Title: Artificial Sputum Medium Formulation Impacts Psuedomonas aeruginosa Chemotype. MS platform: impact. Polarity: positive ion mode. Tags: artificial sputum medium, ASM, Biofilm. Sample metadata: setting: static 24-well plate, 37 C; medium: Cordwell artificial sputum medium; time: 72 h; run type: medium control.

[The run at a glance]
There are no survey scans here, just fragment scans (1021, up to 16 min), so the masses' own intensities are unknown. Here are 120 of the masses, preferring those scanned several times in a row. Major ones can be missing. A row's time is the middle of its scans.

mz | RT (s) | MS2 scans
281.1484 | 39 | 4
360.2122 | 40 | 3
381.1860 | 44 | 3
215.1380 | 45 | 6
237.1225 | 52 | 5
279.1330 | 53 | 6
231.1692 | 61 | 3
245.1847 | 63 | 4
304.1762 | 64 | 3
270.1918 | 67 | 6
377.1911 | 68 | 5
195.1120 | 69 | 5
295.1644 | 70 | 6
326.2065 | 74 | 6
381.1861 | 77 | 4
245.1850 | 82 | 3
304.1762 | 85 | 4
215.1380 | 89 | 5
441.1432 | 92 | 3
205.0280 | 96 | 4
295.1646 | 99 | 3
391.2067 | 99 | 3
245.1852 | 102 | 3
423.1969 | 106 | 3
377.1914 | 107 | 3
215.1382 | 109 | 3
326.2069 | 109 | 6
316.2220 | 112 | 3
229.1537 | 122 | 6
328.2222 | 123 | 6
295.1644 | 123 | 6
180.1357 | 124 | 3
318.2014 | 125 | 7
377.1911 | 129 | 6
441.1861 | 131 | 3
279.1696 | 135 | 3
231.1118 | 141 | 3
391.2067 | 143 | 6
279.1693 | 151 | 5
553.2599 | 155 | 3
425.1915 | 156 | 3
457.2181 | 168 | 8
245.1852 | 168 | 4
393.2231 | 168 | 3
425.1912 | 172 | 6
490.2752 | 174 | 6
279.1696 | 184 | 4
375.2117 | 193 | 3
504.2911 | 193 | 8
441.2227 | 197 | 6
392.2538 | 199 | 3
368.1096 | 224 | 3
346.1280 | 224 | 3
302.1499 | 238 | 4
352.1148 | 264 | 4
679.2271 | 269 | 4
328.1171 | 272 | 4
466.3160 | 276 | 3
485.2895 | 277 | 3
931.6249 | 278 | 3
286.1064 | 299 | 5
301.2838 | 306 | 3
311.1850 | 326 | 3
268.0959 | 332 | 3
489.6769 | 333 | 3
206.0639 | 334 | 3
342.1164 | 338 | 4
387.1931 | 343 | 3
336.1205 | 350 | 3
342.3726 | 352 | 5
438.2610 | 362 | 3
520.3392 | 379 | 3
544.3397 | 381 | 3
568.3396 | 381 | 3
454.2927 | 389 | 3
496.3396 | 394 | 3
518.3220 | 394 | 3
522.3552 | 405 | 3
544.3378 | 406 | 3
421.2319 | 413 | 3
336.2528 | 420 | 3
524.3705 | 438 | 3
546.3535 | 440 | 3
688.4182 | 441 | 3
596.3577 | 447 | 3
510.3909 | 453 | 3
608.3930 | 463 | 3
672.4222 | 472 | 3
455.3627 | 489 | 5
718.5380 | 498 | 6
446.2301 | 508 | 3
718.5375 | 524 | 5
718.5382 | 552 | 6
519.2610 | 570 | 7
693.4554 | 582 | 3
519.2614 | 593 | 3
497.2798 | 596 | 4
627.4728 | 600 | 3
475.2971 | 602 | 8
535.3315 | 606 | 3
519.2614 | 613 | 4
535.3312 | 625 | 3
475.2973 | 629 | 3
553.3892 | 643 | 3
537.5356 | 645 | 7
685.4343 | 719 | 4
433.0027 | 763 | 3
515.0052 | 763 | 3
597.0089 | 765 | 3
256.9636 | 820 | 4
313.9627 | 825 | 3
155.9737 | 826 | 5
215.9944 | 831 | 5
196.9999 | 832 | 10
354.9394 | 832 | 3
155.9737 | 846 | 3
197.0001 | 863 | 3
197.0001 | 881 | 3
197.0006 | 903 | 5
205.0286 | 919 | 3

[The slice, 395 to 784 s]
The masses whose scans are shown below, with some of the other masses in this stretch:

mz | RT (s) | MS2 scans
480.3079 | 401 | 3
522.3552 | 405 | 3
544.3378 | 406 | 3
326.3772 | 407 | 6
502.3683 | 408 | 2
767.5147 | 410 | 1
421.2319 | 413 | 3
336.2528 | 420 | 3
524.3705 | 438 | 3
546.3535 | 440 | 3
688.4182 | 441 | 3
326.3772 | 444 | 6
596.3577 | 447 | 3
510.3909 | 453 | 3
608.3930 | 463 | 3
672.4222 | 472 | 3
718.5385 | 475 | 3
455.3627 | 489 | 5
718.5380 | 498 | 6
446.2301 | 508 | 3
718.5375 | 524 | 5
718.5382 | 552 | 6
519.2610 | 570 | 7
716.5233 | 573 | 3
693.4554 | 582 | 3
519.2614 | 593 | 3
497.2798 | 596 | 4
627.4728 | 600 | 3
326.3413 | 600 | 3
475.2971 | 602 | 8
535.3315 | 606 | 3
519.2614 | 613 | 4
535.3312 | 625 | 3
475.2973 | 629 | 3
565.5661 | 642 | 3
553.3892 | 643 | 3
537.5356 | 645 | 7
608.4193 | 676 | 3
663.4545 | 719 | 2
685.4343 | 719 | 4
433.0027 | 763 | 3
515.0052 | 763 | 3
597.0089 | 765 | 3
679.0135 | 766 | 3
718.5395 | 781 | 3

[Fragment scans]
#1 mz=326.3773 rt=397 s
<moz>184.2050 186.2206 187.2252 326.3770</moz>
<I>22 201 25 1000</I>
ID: [M]+ of C22H48N; probably Didecyl-dimethylammonium, CCCCCCCCCC[N+](C)(C)CCCCCCCCCC or a near isomer. Estimated probability 0.81.
Assigned peaks:
326.3770 C22H48N+ (precursor)
186.2206 C12H28N+
184.2050 C12H26N+

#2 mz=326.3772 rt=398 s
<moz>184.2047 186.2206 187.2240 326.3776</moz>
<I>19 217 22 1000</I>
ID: [M]+ of C22H48N; probably Didecyl-dimethylammonium, CCCCCCCCCC[N+](C)(C)CCCCCCCCCC or a near isomer. Estimated probability 0.81.
Assigned peaks:
326.3776 C22H48N+ (precursor)
186.2206 C12H28N+
184.2047 C12H26N+

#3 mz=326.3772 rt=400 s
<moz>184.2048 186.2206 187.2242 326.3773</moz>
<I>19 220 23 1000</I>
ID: [M]+ of C22H48N; probably Didecyl-dimethylammonium, CCCCCCCCCC[N+](C)(C)CCCCCCCCCC or a near isomer. Estimated probability 0.81.
Assigned peaks:
326.3773 C22H48N+ (precursor)
186.2206 C12H28N+
184.2048 C12H26N+

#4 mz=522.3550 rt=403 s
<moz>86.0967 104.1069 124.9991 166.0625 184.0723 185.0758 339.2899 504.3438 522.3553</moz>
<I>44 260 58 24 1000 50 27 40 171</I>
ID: LPC 18:1, C26H52NO7P, [M+H]+; lysophosphatidylcholine by its class-specific fragments. Double-bond position and branching are not determined.
Assigned peaks:
522.3553 C26H53NO7P+ (precursor)
504.3438 C26H51NO6P+ (H2O lost)
184.0723 C5H15NO4P+
124.9991 C2H6O4P+
104.1069 C5H14NO+
86.0967 C5H12N+

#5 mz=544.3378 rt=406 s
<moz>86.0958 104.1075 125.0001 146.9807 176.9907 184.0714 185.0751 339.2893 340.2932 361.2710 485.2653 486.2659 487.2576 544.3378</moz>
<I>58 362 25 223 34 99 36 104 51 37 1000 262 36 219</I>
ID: Comes out with scan 4, and together they fit one molecule, C26H52NO7P, as [M+H]+ there and [M+Na]+ here. A weak lead: LPC 18:1, C26H52NO7P, [M+Na]+. Estimated probability 0.57.
Assigned peaks:
544.3378 C26H52NNaO7P+ (precursor)
485.2653 C23H43NaO7P+ (C3H9N lost)
339.2893 C21H39O3+
146.9807 C2H5NaO4P+
104.1075 C5H14NO+
86.0958 C5H12N+

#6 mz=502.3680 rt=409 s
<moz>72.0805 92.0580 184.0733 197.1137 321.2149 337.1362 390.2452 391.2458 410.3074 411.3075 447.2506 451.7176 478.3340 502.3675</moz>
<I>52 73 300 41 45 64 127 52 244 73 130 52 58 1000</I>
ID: Fragments with one fitting formula: 72.0805 C4H10N+.

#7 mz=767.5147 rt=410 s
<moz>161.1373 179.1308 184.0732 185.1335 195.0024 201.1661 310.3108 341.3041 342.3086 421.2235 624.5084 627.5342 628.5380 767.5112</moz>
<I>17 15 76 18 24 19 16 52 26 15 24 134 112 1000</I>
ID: Unknown.

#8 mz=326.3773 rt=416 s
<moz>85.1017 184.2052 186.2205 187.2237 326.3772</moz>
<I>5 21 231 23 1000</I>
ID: [M]+ of C22H48N; probably Didecyl-dimethylammonium, CCCCCCCCCC[N+](C)(C)CCCCCCCCCC or a near isomer. Estimated probability 0.81. Likely class: Organonitrogen compounds.
Assigned peaks:
326.3772 C22H48N+ (precursor)
186.2205 C12H28N+
184.2052 C12H26N+

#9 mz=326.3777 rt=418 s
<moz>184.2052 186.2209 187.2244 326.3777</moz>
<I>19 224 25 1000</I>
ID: [M]+ of C22H48N; probably Didecyl-dimethylammonium, CCCCCCCCCC[N+](C)(C)CCCCCCCCCC or a near isomer. Estimated probability 0.81. Likely class: Organonitrogen compounds.
Assigned peaks:
326.3777 C22H48N+ (precursor)
186.2209 C12H28N+
184.2052 C12H26N+

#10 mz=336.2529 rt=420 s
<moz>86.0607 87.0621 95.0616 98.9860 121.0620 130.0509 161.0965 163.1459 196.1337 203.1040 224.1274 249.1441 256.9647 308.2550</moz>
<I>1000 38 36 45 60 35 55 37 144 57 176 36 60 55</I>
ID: Ion C20H34NO3+, likely [M+H]+ of C20H33NO3; structure open. A better scan would help confirm this. Estimated probability 0.75.
Assigned peaks:
224.1274 C12H18NO3+
196.1337 C11H18NO2+
161.0965 C11H13O+
86.0607 C4H8NO+

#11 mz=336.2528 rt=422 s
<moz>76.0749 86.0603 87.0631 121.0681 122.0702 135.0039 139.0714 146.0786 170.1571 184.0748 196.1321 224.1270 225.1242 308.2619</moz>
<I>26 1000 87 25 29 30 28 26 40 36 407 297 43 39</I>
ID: Ion C20H34NO3+, likely [M+H]+ of C20H33NO3; structure open. Estimated probability 0.75.
Assigned peaks:
224.1270 C12H18NO3+
196.1321 C11H18NO2+
86.0603 C4H8NO+
Structure candidates for C20H33NO3 [M+H]+, most likely first:
0.15 CN(C=O)CCOCCOc1ccc(C(C)(C)CC(C)(C)C)cc1 (in silico)
0.85 not listed

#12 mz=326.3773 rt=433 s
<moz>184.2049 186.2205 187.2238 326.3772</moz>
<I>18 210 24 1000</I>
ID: [M]+ of C22H48N; probably Didecyl-dimethylammonium, CCCCCCCCCC[N+](C)(C)CCCCCCCCCC or a near isomer. Estimated probability 0.81. Likely class: Organonitrogen compounds.
Assigned peaks:
326.3772 C22H48N+ (precursor)
186.2205 C12H28N+
184.2049 C12H26N+

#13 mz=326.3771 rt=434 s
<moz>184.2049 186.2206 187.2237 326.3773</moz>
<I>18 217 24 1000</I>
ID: [M]+ of C22H48N; probably Didecyl-dimethylammonium, CCCCCCCCCC[N+](C)(C)CCCCCCCCCC or a near isomer. Estimated probability 0.81.
Assigned peaks:
326.3773 C22H48N+ (precursor)
186.2206 C12H28N+
184.2049 C12H26N+

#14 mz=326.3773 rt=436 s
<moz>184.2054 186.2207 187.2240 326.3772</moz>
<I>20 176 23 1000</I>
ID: [M]+ of C22H48N; probably Didecyl-dimethylammonium, CCCCCCCCCC[N+](C)(C)CCCCCCCCCC or a near isomer. Estimated probability 0.81. Likely class: Organonitrogen compounds.
Assigned peaks:
326.3772 C22H48N+ (precursor)
186.2207 C12H28N+
184.2054 C12H26N+

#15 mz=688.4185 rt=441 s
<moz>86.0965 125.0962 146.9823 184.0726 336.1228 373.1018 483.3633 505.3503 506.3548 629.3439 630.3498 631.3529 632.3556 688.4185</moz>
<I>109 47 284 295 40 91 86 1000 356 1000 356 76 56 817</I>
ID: A weak lead: PC 25:1;O2, C33H64NO10P, [M+Na]+. Estimated probability 0.65.
Assigned peaks:
688.4185 C33H64NNaO10P+ (precursor)
629.3439 C30H55NaO10P+ (C3H9N lost)
483.3633 C26H52NaO6+
146.9823 C2H5NaO4P+
125.0962 C8H13O+
86.0965 C5H12N+

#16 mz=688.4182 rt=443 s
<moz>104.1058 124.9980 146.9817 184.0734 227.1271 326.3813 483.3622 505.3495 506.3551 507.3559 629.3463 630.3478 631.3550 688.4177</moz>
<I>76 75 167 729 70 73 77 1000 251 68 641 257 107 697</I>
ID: A weak lead: PC 25:1;O2, C33H64NO10P, [M+Na]+. Estimated probability 0.62.
Assigned peaks:
688.4177 C33H64NNaO10P+ (precursor)
631.3550 C30H57NaO10P+ (C3H7N lost)
227.1271 C12H19O4+
146.9817 C2H5NaO4P+
104.1058 C5H14NO+

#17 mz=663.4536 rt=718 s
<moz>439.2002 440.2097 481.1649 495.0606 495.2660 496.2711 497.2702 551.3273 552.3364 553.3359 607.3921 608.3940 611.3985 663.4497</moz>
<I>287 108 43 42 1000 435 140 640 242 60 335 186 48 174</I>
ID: [M+H]+ of Tris(2,4-di-tert-butylphenyl)phosphate (C42H63O4P); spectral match. CC(C)(C)c1ccc(OP(=O)(Oc2ccc(C(C)(C)C)cc2C(C)(C)C)Oc2ccc(C(C)(C)C)cc2C(C)(C)C)c(C(C)(C)C)c1.
Assigned peaks:
663.4497 C42H64O4P+ (precursor)
608.3940 C38H57O4P+•
607.3921 C38H56O4P+ (C4H8 lost)
552.3364 C34H49O4P+•
551.3273 C34H48O4P+
495.2660 C30H40O4P+
440.2097 C26H33O4P+•
439.2002 C26H32O4P+

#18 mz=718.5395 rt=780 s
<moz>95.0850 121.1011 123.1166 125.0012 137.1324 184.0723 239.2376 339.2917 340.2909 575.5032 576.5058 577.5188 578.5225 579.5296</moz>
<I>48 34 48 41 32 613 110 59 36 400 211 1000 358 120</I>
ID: The ion is C39H77NO8P+. Estimated probability 0.99.
Assigned peaks:
577.5188 C37H69O4+
575.5032 C37H67O4+
239.2376 C16H31O+
184.0723 C5H15NO4P+
123.1166 C9H15+
95.0850 C7H11+

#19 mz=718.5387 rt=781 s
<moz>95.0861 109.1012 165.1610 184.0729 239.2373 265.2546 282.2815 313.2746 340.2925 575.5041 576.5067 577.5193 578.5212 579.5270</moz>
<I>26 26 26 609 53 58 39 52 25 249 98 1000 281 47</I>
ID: The ion is C39H77NO8P+. Estimated probability 0.99. Likely class: Glycerophospholipids.
Assigned peaks:
577.5193 C37H69O4+
575.5041 C37H67O4+
313.2746 C19H37O3+
239.2373 C16H31O+
184.0729 C5H15NO4P+

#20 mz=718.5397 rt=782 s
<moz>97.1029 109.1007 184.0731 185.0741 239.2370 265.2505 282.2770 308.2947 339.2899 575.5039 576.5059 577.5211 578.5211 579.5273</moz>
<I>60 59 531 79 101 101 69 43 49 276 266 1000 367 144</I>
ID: The ion is C39H77NO8P+. Estimated probability 0.99.
Assigned peaks:
577.5211 C37H69O4+
575.5039 C37H67O4+
339.2899 C21H39O3+
308.2947 C20H38NO+
282.2770 C18H36NO+
265.2505 C18H33O+
239.2370 C16H31O+
184.0731 C5H15NO4P+
109.1007 C8H13+

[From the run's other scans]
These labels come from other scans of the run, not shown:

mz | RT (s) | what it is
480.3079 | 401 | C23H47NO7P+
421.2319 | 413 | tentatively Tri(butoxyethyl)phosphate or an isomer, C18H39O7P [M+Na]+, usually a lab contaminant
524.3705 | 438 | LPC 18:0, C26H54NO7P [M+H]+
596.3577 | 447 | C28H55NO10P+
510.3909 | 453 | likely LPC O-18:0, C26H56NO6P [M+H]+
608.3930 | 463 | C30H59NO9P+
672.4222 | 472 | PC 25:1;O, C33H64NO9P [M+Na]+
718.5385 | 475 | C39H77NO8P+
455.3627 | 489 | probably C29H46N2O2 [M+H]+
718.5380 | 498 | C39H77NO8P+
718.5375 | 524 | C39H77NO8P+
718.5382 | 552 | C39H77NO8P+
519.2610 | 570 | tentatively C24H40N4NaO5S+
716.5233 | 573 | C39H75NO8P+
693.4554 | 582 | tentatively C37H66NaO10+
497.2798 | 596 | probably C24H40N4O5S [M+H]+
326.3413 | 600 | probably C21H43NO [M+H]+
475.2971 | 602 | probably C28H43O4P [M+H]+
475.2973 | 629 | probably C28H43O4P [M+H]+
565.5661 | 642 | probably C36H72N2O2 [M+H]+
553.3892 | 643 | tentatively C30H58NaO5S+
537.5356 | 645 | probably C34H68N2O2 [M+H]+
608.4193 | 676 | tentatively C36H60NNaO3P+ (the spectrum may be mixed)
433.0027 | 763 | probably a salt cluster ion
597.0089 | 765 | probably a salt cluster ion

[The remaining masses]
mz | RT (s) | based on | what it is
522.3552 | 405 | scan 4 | LPC 18:1, C26H52NO7P [M+H]+
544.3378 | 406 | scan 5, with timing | probably [M+Na]+ of the molecule that gives 522.3552 (LPC 18:1)
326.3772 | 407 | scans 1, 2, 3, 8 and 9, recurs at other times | likely Didecyl-dimethylammonium or an isomer, C22H48N [M]+, usually a lab contaminant (perhaps background, or a peak's tail)
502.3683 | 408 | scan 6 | unlabelled
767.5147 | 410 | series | probably an ethoxylated polymer, one of a series with steps of C2H4O
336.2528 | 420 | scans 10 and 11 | probably C20H33NO3 [M+H]+
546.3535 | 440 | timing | probably [M+Na]+ of the molecule that gives 524.3705 (LPC 18:0)
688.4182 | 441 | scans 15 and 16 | tentatively PC 25:1;O2, C33H64NO10P [M+Na]+
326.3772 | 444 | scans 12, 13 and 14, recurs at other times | likely Didecyl-dimethylammonium or an isomer, C22H48N [M]+, usually a lab contaminant (perhaps background, or a peak's tail)
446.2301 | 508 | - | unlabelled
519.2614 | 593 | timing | probably [M+Na]+ of the molecule that gives 497.2798 (C24H40N4O5S)
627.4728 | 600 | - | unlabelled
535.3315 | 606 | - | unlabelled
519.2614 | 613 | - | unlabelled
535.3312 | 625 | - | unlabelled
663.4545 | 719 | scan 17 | putatively Tris(2,4-di-tert-butylphenyl)phosphate, C42H63O4P [M+H]+, usually a lab contaminant
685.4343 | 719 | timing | probably [M+Na]+ of the molecule that gives 663.4545 (putatively Tris(2,4-di-tert-butylphenyl)phosphate), usually a lab contaminant
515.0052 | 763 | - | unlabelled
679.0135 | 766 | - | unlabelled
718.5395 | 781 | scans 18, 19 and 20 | C39H77NO8P+

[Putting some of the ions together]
- At 405 s, 2 masses probably come from one molecule, LPC 18:1 (C26H52NO7P): 522.3552 [M+H]+ and 544.3378 [M+Na]+.
- At 438 s, 2 masses probably come from one molecule, LPC 18:0 (C26H54NO7P): 524.3705 [M+H]+ and 546.3535 [M+Na]+.
- At 596 s, 2 masses probably come from one molecule, C24H40N4O5S: 497.2798 [M+H]+ and 519.2614 [M+Na]+.
- At 719 s, 2 masses probably come from one molecule, putatively Tris(2,4-di-tert-butylphenyl)phosphate (C42H63O4P), usually a lab contaminant: 663.4545 [M+H]+ and 685.4343 [M+Na]+.